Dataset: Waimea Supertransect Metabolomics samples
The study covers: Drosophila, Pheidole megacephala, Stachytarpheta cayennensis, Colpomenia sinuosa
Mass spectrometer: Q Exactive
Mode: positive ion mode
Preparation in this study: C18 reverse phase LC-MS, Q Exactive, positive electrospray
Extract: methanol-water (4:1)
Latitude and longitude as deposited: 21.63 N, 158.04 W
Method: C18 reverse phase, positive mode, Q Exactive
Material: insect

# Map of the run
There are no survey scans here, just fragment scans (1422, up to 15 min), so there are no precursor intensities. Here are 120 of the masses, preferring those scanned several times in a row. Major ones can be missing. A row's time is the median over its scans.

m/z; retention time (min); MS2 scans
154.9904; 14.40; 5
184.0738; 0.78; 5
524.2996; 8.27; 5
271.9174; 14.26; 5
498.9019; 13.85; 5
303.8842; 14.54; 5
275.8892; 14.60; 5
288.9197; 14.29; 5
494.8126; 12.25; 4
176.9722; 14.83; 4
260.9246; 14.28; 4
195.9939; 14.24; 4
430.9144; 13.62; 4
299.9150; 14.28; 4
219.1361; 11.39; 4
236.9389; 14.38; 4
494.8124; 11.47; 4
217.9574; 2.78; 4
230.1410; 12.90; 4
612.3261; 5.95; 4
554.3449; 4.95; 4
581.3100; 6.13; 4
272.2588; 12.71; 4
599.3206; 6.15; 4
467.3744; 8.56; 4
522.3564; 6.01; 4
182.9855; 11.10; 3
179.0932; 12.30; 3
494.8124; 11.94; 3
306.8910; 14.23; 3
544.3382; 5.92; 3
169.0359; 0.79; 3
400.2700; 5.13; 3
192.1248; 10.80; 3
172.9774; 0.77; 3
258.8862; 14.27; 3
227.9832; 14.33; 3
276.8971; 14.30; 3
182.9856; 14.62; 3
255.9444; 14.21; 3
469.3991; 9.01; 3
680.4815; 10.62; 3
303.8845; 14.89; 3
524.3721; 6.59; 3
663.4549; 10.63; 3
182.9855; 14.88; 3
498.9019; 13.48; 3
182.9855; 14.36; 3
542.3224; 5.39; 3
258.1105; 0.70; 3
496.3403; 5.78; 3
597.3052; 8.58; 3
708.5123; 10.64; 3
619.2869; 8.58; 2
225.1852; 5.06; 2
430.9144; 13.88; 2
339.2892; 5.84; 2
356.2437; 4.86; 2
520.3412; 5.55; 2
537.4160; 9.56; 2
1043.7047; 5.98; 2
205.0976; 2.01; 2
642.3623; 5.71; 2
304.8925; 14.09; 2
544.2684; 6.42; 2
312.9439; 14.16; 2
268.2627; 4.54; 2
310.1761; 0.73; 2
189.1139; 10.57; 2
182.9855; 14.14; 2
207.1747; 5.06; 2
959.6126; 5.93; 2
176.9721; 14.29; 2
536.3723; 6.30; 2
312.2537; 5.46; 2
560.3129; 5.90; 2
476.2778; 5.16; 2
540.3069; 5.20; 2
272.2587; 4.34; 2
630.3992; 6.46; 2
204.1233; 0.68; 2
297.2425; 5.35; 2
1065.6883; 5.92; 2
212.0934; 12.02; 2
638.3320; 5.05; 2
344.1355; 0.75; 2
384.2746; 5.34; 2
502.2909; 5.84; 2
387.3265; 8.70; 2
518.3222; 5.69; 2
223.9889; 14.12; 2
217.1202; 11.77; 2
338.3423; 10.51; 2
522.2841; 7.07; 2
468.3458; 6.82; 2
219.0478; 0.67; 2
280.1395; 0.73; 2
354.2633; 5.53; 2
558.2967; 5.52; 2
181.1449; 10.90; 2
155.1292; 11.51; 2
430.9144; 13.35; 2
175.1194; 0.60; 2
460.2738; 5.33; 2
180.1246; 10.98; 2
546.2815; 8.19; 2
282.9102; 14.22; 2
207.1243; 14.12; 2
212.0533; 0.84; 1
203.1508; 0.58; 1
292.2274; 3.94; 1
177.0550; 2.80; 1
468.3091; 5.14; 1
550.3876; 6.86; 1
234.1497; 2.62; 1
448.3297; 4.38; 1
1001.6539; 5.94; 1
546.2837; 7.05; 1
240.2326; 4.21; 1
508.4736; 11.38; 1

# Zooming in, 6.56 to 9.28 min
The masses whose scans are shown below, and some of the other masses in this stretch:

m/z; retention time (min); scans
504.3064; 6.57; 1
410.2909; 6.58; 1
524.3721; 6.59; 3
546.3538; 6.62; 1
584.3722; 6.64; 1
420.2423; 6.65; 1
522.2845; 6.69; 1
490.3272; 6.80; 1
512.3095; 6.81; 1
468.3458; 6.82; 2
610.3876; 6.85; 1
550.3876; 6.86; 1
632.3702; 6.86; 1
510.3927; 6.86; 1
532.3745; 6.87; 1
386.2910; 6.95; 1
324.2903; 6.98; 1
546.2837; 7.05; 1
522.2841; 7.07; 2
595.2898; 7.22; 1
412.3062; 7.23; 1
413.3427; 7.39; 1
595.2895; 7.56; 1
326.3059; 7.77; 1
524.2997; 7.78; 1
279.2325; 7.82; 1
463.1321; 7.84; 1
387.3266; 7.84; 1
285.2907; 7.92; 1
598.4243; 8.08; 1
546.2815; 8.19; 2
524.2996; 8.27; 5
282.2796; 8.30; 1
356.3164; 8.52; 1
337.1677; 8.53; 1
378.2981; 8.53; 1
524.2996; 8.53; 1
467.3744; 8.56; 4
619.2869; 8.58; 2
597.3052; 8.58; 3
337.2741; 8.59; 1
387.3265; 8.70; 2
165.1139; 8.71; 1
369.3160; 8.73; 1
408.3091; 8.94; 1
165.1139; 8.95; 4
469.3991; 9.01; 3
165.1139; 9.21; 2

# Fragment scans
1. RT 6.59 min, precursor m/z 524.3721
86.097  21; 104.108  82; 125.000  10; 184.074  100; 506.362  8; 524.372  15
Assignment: Lipid: LPC 18:0 (C26H54NO7P, [M+H]+).
Annotated peaks: 86.097 C5H12N+; 104.108 C5H14NO+; 125.000 C2H6O4P+; 184.074 C5H15NO4P+; 506.362 C26H53NO6P+ loss of H2O; 524.372 C26H55NO7P+ (precursor)

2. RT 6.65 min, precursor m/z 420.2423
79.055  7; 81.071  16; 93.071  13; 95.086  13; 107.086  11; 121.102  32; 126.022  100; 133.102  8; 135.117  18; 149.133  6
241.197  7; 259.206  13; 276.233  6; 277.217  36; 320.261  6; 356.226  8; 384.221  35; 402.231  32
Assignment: Likely formula C20H37NO6S ([M+H]+, ion C20H38NO6S+).
Annotated peaks: 79.055 C6H7+; 81.071 C6H9+; 93.071 C7H9+; 95.086 C7H11+; 107.086 C8H11+; 121.102 C9H13+; 126.022 C2H8NO3S+; 133.102 C10H13+; 135.117 C10H15+; 149.133 C11H17+; 241.197 C18H25+; 259.206 C18H27O+; 276.233 C18H30NO+; 277.217 C18H29O2+; 320.261 C20H34NO2+; 356.226 C19H34NO3S+ loss of CH2O2 + H2O; 384.221 C20H34NO4S+ loss of 2 H2O

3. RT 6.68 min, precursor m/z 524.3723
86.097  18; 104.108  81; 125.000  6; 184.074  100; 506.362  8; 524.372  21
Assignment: lysophosphatidylcholine; LPC 18:0; C26H54NO7P; [M+H]+.
Annotated peaks: 86.097 C5H12N+; 104.108 C5H14NO+; 125.000 C2H6O4P+; 184.074 C5H15NO4P+; 506.362 C26H53NO6P+ loss of H2O; 524.372 C26H55NO7P+ (precursor)

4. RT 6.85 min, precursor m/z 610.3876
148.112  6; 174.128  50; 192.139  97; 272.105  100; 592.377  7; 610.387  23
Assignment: Level 4: C33H56NO7P | [M+H]+.
Annotated peaks: 148.112 C10H14N+; 174.128 C12H16N+; 192.139 C12H18NO+; 272.105 C16H16O4+•; 592.377 C33H55NO6P+ loss of H2O; 610.387 C33H57NO7P+ (precursor)

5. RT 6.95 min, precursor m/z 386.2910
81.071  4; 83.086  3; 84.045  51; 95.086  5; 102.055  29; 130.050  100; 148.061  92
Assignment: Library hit: CCCCCCCCCCCCCCCC(=O)NC(CCC(=O)O)C(=O)O; C21H39NO5; [M+H]+. The spectrum does not place double bonds or branches.
Annotated peaks: 81.071 C6H9+; 83.086 C6H11+; 84.045 C4H6NO+; 95.086 C7H11+; 102.055 C4H8NO2+; 130.050 C5H8NO3+; 148.061 C5H10NO4+

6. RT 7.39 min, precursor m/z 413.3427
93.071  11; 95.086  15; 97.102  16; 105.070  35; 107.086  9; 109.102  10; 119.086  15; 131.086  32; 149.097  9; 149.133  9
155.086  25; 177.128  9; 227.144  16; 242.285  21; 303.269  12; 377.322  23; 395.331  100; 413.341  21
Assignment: Ion formula C28H45O2+; adduct and structure open.
Annotated peaks: 93.071 C7H9+; 95.086 C7H11+; 97.102 C7H13+; 105.070 C8H9+; 107.086 C8H11+; 109.102 C8H13+; 119.086 C9H11+; 131.086 C10H11+; 149.097 C10H13O+; 149.133 C11H17+; 155.086 C12H11+; 177.128 C12H17O+; 227.144 C16H19O+; 303.269 C21H35O+; 377.322 C28H41+ loss of 2 H2O; 395.331 C28H43O+ loss of H2O; 413.341 C28H45O2+ (precursor)
Possible structures for C28H44O2 [M+H]+ (probability): 1alpha-hydroxyvitamin D2, C=C1C(=CC=C2CCCC3(C)C2CCC3C(C)C=CC(C)C(C)C)CC(O)CC1O (20%); CC(C)CCCC(C)C1CCC2C3CC(=O)C45CC4C(=O)CCC5(C)C3CCC12C (4%); not listed (76%)

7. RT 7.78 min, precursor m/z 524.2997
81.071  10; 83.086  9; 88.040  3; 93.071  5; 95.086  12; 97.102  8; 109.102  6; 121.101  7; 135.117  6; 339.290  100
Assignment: Ion formula C24H47NO9P+; adduct and structure open.
Annotated peaks: 81.071 C6H9+; 83.086 C6H11+; 93.071 C7H9+; 95.086 C7H11+; 97.102 C7H13+; 109.102 C8H13+; 121.101 C9H13+; 135.117 C10H15+; 339.290 C21H39O3+

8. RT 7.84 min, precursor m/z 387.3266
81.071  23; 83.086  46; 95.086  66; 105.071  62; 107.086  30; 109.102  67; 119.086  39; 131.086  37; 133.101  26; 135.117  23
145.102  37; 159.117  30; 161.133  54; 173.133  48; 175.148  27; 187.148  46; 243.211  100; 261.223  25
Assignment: Ion formula probably C26H43O2+.
Annotated peaks: 81.071 C6H9+; 83.086 C6H11+; 95.086 C7H11+; 105.071 C8H9+; 107.086 C8H11+; 109.102 C8H13+; 119.086 C9H11+; 131.086 C10H11+; 133.101 C10H13+; 135.117 C10H15+; 145.102 C11H13+; 159.117 C12H15+; 161.133 C12H17+; 173.133 C13H17+; 175.148 C13H19+; 187.148 C14H19+; 243.211 C18H27+; 261.223 C18H29O+

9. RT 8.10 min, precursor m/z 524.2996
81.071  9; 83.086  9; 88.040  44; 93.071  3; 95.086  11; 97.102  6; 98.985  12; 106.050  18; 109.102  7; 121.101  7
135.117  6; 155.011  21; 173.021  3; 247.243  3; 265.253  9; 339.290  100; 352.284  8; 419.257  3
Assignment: [M+H]+ of C24H46NO9P. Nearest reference: LPS 18:1; the fit is partial.
Annotated peaks: 81.071 C6H9+; 88.040 C3H6NO2+; 93.071 C7H9+; 98.985 H4O4P+; 106.050 C3H8NO3+; 109.102 C8H13+; 121.101 C9H13+; 155.011 C3H8O5P+; 173.021 C3H10O6P+; 265.253 C18H33O+; 339.290 C21H39O3+

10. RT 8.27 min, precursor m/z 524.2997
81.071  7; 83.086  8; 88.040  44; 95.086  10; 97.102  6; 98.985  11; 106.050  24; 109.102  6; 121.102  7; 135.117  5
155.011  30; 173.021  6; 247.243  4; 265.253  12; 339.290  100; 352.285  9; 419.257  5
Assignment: C24H46NO9P, [M+H]+: LPS 18:1 or an isomer (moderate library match). The chain is known only by its carbons and double bonds.
Annotated peaks: 81.071 C6H9+; 88.040 C3H6NO2+; 98.985 H4O4P+; 106.050 C3H8NO3+; 109.102 C8H13+; 121.102 C9H13+; 155.011 C3H8O5P+; 173.021 C3H10O6P+; 265.253 C18H33O+; 339.290 C21H39O3+

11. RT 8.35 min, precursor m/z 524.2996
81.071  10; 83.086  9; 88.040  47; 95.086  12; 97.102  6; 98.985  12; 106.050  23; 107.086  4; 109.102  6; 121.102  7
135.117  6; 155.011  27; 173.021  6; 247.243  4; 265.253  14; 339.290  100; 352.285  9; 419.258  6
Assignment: Level 3: C24H46NO9P | [M+H]+ | LPS 18:1 or isomer.
Annotated peaks: 81.071 C6H9+; 88.040 C3H6NO2+; 98.985 H4O4P+; 106.050 C3H8NO3+; 109.102 C8H13+; 121.102 C9H13+; 155.011 C3H8O5P+; 173.021 C3H10O6P+; 265.253 C18H33O+; 339.290 C21H39O3+; 352.285 C21H38NO3+; 419.258 C21H40O6P+

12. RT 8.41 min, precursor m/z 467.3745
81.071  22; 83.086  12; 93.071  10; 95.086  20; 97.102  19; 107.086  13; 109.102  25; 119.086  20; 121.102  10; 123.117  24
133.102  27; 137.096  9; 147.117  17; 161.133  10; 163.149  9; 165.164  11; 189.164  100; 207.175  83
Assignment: Ion C28H51O5+; neutral C28H50O5, RDBE 4; structure open.
Annotated peaks: 81.071 C6H9+; 83.086 C6H11+; 93.071 C7H9+; 95.086 C7H11+; 97.102 C7H13+; 107.086 C8H11+; 109.102 C8H13+; 119.086 C9H11+; 121.102 C9H13+; 123.117 C9H15+; 133.102 C10H13+; 137.096 C9H13O+; 147.117 C11H15+; 161.133 C12H17+; 163.149 C12H19+; 165.164 C12H21+; 189.164 C14H21+; 207.175 C14H23O+

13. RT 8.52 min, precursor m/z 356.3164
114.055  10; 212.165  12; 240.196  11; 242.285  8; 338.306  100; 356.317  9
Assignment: [M+H]+ of C21H41NO3; a weak lead is 4-[hexadecyl(methyl)amino]-4-oxobutanoic acid, CCCCCCCCCCCCCCCCN(C)C(=O)CCC(=O)O or something close to it.
Annotated peaks: 114.055 C5H8NO2+; 212.165 C12H22NO2+; 240.196 C14H26NO2+; 242.285 C16H36N+; 338.306 C21H40NO2+ loss of H2O; 356.317 C21H42NO3+ (precursor)

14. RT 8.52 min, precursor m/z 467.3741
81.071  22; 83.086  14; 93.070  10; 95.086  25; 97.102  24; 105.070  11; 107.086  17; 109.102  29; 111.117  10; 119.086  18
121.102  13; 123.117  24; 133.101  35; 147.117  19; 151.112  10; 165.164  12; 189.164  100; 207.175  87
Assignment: Level 4: C28H51O5+.
Annotated peaks: 81.071 C6H9+; 83.086 C6H11+; 93.070 C7H9+; 95.086 C7H11+; 97.102 C7H13+; 105.070 C8H9+; 107.086 C8H11+; 109.102 C8H13+; 111.117 C8H15+; 119.086 C9H11+; 121.102 C9H13+; 123.117 C9H15+; 133.101 C10H13+; 147.117 C11H15+; 151.112 C10H15O+; 165.164 C12H21+; 189.164 C14H21+; 207.175 C14H23O+

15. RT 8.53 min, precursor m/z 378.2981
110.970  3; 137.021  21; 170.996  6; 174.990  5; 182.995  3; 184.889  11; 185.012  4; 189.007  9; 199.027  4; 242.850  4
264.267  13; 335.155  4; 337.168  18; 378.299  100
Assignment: Appears at about the same time as scan 13, and the two masses fit one molecule, C21H41NO3, as [M+H]+ there and [M+Na]+ here. That would make the ion C21H41NNaO3+.

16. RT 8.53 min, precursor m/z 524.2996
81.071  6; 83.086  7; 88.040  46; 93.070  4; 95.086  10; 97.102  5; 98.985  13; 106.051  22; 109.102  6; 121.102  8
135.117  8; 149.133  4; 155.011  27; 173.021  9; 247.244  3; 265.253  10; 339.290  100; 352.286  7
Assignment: Level 3: C24H46NO9P | [M+H]+ | LPS 18:1 or isomer. Double-bond position and branching are not determined.
Annotated peaks: 81.071 C6H9+; 88.040 C3H6NO2+; 93.070 C7H9+; 98.985 H4O4P+; 106.051 C3H8NO3+; 109.102 C8H13+; 121.102 C9H13+; 155.011 C3H8O5P+; 173.021 C3H10O6P+; 339.290 C21H39O3+; 352.286 C21H38NO3+

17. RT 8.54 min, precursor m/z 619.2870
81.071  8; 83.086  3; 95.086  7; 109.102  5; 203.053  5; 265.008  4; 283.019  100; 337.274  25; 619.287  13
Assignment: Lipid LPI 18:2 (C27H49O12P, [M+Na]+); chains and positions are not fixed.
Annotated peaks: 81.071 C6H9+; 95.086 C7H11+; 109.102 C8H13+; 203.053 C6H12NaO6+; 283.019 C6H13NaO9P+; 619.287 C27H49NaO12P+ (precursor)

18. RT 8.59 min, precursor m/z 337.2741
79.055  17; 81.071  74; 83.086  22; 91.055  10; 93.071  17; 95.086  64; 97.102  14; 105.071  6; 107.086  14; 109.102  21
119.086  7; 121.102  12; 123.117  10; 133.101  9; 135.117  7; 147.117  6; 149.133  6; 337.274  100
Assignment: Ion formula C21H37O3+; adduct and structure open.
Annotated peaks: 79.055 C6H7+; 81.071 C6H9+; 83.086 C6H11+; 91.055 C7H7+; 93.071 C7H9+; 95.086 C7H11+; 97.102 C7H13+; 105.071 C8H9+; 107.086 C8H11+; 109.102 C8H13+; 119.086 C9H11+; 121.102 C9H13+; 123.117 C9H15+; 133.101 C10H13+; 135.117 C10H15+; 147.117 C11H15+; 149.133 C11H17+; 337.274 C21H37O3+ (precursor)

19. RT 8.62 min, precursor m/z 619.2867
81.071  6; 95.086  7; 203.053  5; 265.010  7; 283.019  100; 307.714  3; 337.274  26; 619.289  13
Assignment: Lipid LPI 18:2 (C27H49O12P, [M+Na]+); chains and positions are not fixed.
Annotated peaks: 81.071 C6H9+; 95.086 C7H11+; 203.053 C6H12NaO6+; 265.010 C6H11NaO8P+; 283.019 C6H13NaO9P+; 337.274 C19H38NaO3+; 619.289 C27H49NaO12P+ (precursor)

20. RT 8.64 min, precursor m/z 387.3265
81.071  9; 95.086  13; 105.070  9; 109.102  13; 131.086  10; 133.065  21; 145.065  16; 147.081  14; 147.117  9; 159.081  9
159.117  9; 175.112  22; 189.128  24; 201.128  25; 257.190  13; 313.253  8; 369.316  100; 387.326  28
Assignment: Ion formula C26H43O2+; adduct and structure open.
Annotated peaks: 81.071 C6H9+; 95.086 C7H11+; 105.070 C8H9+; 109.102 C8H13+; 131.086 C10H11+; 133.065 C9H9O+; 145.065 C10H9O+; 147.081 C10H11O+; 147.117 C11H15+; 159.081 C11H11O+; 159.117 C12H15+; 175.112 C12H15O+; 189.128 C13H17O+; 201.128 C14H17O+; 369.316 C26H41O+ loss of H2O; 387.326 C26H43O2+ (precursor)

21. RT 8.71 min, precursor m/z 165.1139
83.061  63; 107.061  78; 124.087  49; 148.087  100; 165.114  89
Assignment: Ion formula C8H13N4+; adduct and structure open.
Annotated peaks: 83.061 C4H7N2+ loss of C4H6N2; 107.061 C6H7N2+ loss of C2H6N2; 124.087 C6H10N3+ loss of C2H3N; 148.087 C8H10N3+ loss of NH3; 165.114 C8H13N4+ (precursor)

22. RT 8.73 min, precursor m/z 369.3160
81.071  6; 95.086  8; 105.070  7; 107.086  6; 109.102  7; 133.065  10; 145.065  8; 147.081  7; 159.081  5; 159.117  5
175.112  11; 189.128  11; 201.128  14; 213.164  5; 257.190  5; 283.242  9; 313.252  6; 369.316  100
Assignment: Ion formula C26H41O+; adduct and structure open. This ion alone may not settle the call.
Annotated peaks: 81.071 C6H9+; 95.086 C7H11+; 105.070 C8H9+; 107.086 C8H11+; 109.102 C8H13+; 133.065 C9H9O+; 145.065 C10H9O+; 147.081 C10H11O+; 159.081 C11H11O+; 159.117 C12H15+; 175.112 C12H15O+; 189.128 C13H17O+; 201.128 C14H17O+; 213.164 C16H21+; 257.190 C18H25O+; 369.316 C26H41O+ (precursor)

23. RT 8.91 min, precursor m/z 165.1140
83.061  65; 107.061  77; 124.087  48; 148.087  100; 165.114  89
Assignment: Ion formula C8H13N4+; adduct and structure open.
Annotated peaks: 83.061 C4H7N2+ loss of C4H6N2; 107.061 C6H7N2+ loss of C2H6N2; 124.087 C6H10N3+ loss of C2H3N; 148.087 C8H10N3+ loss of NH3; 165.114 C8H13N4+ (precursor)

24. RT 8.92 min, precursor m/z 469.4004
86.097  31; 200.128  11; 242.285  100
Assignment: Best formula C27H52N2O4 as [M+H]+; not identified further.
Annotated peaks: 86.097 C5H12N+; 200.128 C10H18NO3+; 242.285 C16H36N+

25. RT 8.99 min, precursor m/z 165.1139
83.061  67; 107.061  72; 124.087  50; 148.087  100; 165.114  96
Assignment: Ion formula C8H13N4+; adduct and structure open.
Annotated peaks: 83.061 C4H7N2+ loss of C4H6N2; 107.061 C6H7N2+ loss of C2H6N2; 124.087 C6H10N3+ loss of C2H3N; 148.087 C8H10N3+ loss of NH3; 165.114 C8H13N4+ (precursor)

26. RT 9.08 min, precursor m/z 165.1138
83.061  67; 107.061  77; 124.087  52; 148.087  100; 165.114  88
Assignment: Ion formula C8H13N4+; adduct and structure open.
Annotated peaks: 83.061 C4H7N2+ loss of C4H6N2; 107.061 C6H7N2+ loss of C2H6N2; 124.087 C6H10N3+ loss of C2H3N; 148.087 C8H10N3+ loss of NH3; 165.114 C8H13N4+ (precursor)

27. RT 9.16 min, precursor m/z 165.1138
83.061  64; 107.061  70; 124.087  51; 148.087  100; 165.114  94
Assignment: Ion formula C8H13N4+; adduct and structure open.
Annotated peaks: 83.061 C4H7N2+ loss of C4H6N2; 107.061 C6H7N2+ loss of C2H6N2; 124.087 C6H10N3+ loss of C2H3N; 148.087 C8H10N3+ loss of NH3; 165.114 C8H13N4+ (precursor)

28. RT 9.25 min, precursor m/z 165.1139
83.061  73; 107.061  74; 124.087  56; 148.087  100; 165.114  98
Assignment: Ion formula C8H13N4+; adduct and structure open.
Annotated peaks: 83.061 C4H7N2+ loss of C4H6N2; 107.061 C6H7N2+ loss of C2H6N2; 124.087 C6H10N3+ loss of C2H3N; 148.087 C8H10N3+ loss of NH3; 165.114 C8H13N4+ (precursor)

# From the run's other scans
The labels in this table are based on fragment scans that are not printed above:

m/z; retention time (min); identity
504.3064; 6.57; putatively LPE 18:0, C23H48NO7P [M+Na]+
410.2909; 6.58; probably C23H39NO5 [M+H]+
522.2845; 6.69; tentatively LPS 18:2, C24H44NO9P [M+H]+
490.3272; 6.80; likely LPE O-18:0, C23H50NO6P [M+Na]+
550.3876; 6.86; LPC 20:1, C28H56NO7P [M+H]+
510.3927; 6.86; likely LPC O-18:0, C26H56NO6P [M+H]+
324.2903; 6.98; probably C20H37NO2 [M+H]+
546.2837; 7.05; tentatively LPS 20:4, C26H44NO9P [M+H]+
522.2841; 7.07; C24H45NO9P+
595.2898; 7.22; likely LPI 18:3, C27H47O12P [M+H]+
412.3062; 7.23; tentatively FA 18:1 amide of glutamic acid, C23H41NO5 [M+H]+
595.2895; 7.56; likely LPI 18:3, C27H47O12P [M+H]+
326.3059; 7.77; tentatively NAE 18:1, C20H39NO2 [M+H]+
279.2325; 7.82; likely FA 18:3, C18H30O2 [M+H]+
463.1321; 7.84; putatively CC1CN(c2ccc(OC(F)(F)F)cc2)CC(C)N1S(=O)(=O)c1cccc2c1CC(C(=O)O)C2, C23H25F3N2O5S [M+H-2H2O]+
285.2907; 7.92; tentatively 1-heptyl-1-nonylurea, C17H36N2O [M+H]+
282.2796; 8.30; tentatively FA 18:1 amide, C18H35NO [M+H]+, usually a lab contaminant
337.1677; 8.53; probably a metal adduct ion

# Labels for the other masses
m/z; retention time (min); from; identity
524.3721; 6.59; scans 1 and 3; LPC 18:0, C26H54NO7P [M+H]+
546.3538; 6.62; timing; probably [M+Na]+ of the molecule that gives 524.3721 (LPC 18:0)
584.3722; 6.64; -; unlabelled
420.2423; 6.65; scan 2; probably C20H37NO6S [M+H]+
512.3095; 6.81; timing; probably [M+2Na-H]+ of the molecule that gives 490.3272 (likely LPE O-18:0)
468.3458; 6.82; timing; probably [M+H]+ of the molecule that gives 490.3272 (likely LPE O-18:0)
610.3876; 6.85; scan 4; probably C33H56NO7P [M+H]+
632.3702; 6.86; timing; probably [M+Na]+ of the molecule that gives 610.3876 (C33H56NO7P)
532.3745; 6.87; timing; probably [M+Na]+ of the molecule that gives 510.3927 (likely LPC O-18:0)
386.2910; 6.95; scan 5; putatively CCCCCCCCCCCCCCCC(=O)NC(CCC(=O)O)C(=O)O or an isomer, C21H39NO5 [M+H]+
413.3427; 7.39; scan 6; C28H45O2+
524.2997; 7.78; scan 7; C24H47NO9P+
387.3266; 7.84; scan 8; tentatively C26H43O2+
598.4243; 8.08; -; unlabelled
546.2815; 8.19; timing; probably [M+Na]+ of the molecule that gives 524.2996 (tentatively LPS 18:1 or an isomer)
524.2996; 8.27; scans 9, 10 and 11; tentatively LPS 18:1 or an isomer, C24H46NO9P [M+H]+
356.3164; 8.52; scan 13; tentatively 4-[hexadecyl(methyl)amino]-4-oxobutanoic acid or an isomer, C21H41NO3 [M+H]+
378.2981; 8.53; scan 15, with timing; probably [M+Na]+ of the molecule that gives 356.3164 (C21H41NO3)
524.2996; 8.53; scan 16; tentatively LPS 18:1 or an isomer, C24H46NO9P [M+H]+
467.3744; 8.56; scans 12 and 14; C28H51O5+
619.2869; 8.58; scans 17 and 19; LPI 18:2, C27H49O12P [M+Na]+
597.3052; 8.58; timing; probably [M+H]+ of the molecule that gives 619.2869 (LPI 18:2)
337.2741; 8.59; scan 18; C21H37O3+
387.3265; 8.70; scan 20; C26H43O2+
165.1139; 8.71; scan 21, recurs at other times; C8H13N4+ (perhaps background, or a peak's tail)
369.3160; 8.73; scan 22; probably C26H41O+
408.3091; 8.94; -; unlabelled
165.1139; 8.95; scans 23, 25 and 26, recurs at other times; C8H13N4+ (perhaps background, or a peak's tail)
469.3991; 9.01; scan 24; probably C27H52N2O4 [M+H]+
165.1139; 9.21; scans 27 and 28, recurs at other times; C8H13N4+ (perhaps background, or a peak's tail)

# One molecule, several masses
- At 6.59 min, 2 masses probably come from one molecule, LPC 18:0 (C26H54NO7P): 524.3721 [M+H]+ and 546.3538 [M+Na]+.
- At 6.80 min, 3 masses probably come from one molecule, likely LPE O-18:0 (C23H50NO6P): 490.3272 [M+Na]+, 468.3458 [M+H]+ and 512.3095 [M+2Na-H]+.
- At 6.85 min, 2 masses probably come from one molecule, C33H56NO7P: 610.3876 [M+H]+ and 632.3702 [M+Na]+.
- At 6.86 min, 2 masses probably come from one molecule, likely LPC O-18:0 (C26H56NO6P): 510.3927 [M+H]+ and 532.3745 [M+Na]+.
- At 8.27 min, 2 masses probably come from one molecule, tentatively LPS 18:1 or an isomer (C24H46NO9P): 524.2996 [M+H]+ and 546.2815 [M+Na]+.
- At 8.52 min, 2 masses probably come from one molecule, tentatively 4-[hexadecyl(methyl)amino]-4-oxobutanoic acid or an isomer (C21H41NO3): 356.3164 [M+H]+ and 378.2981 [M+Na]+.
- At 8.58 min, 2 masses probably come from one molecule, LPI 18:2 (C27H49O12P): 619.2869 [M+Na]+ and 597.3052 [M+H]+.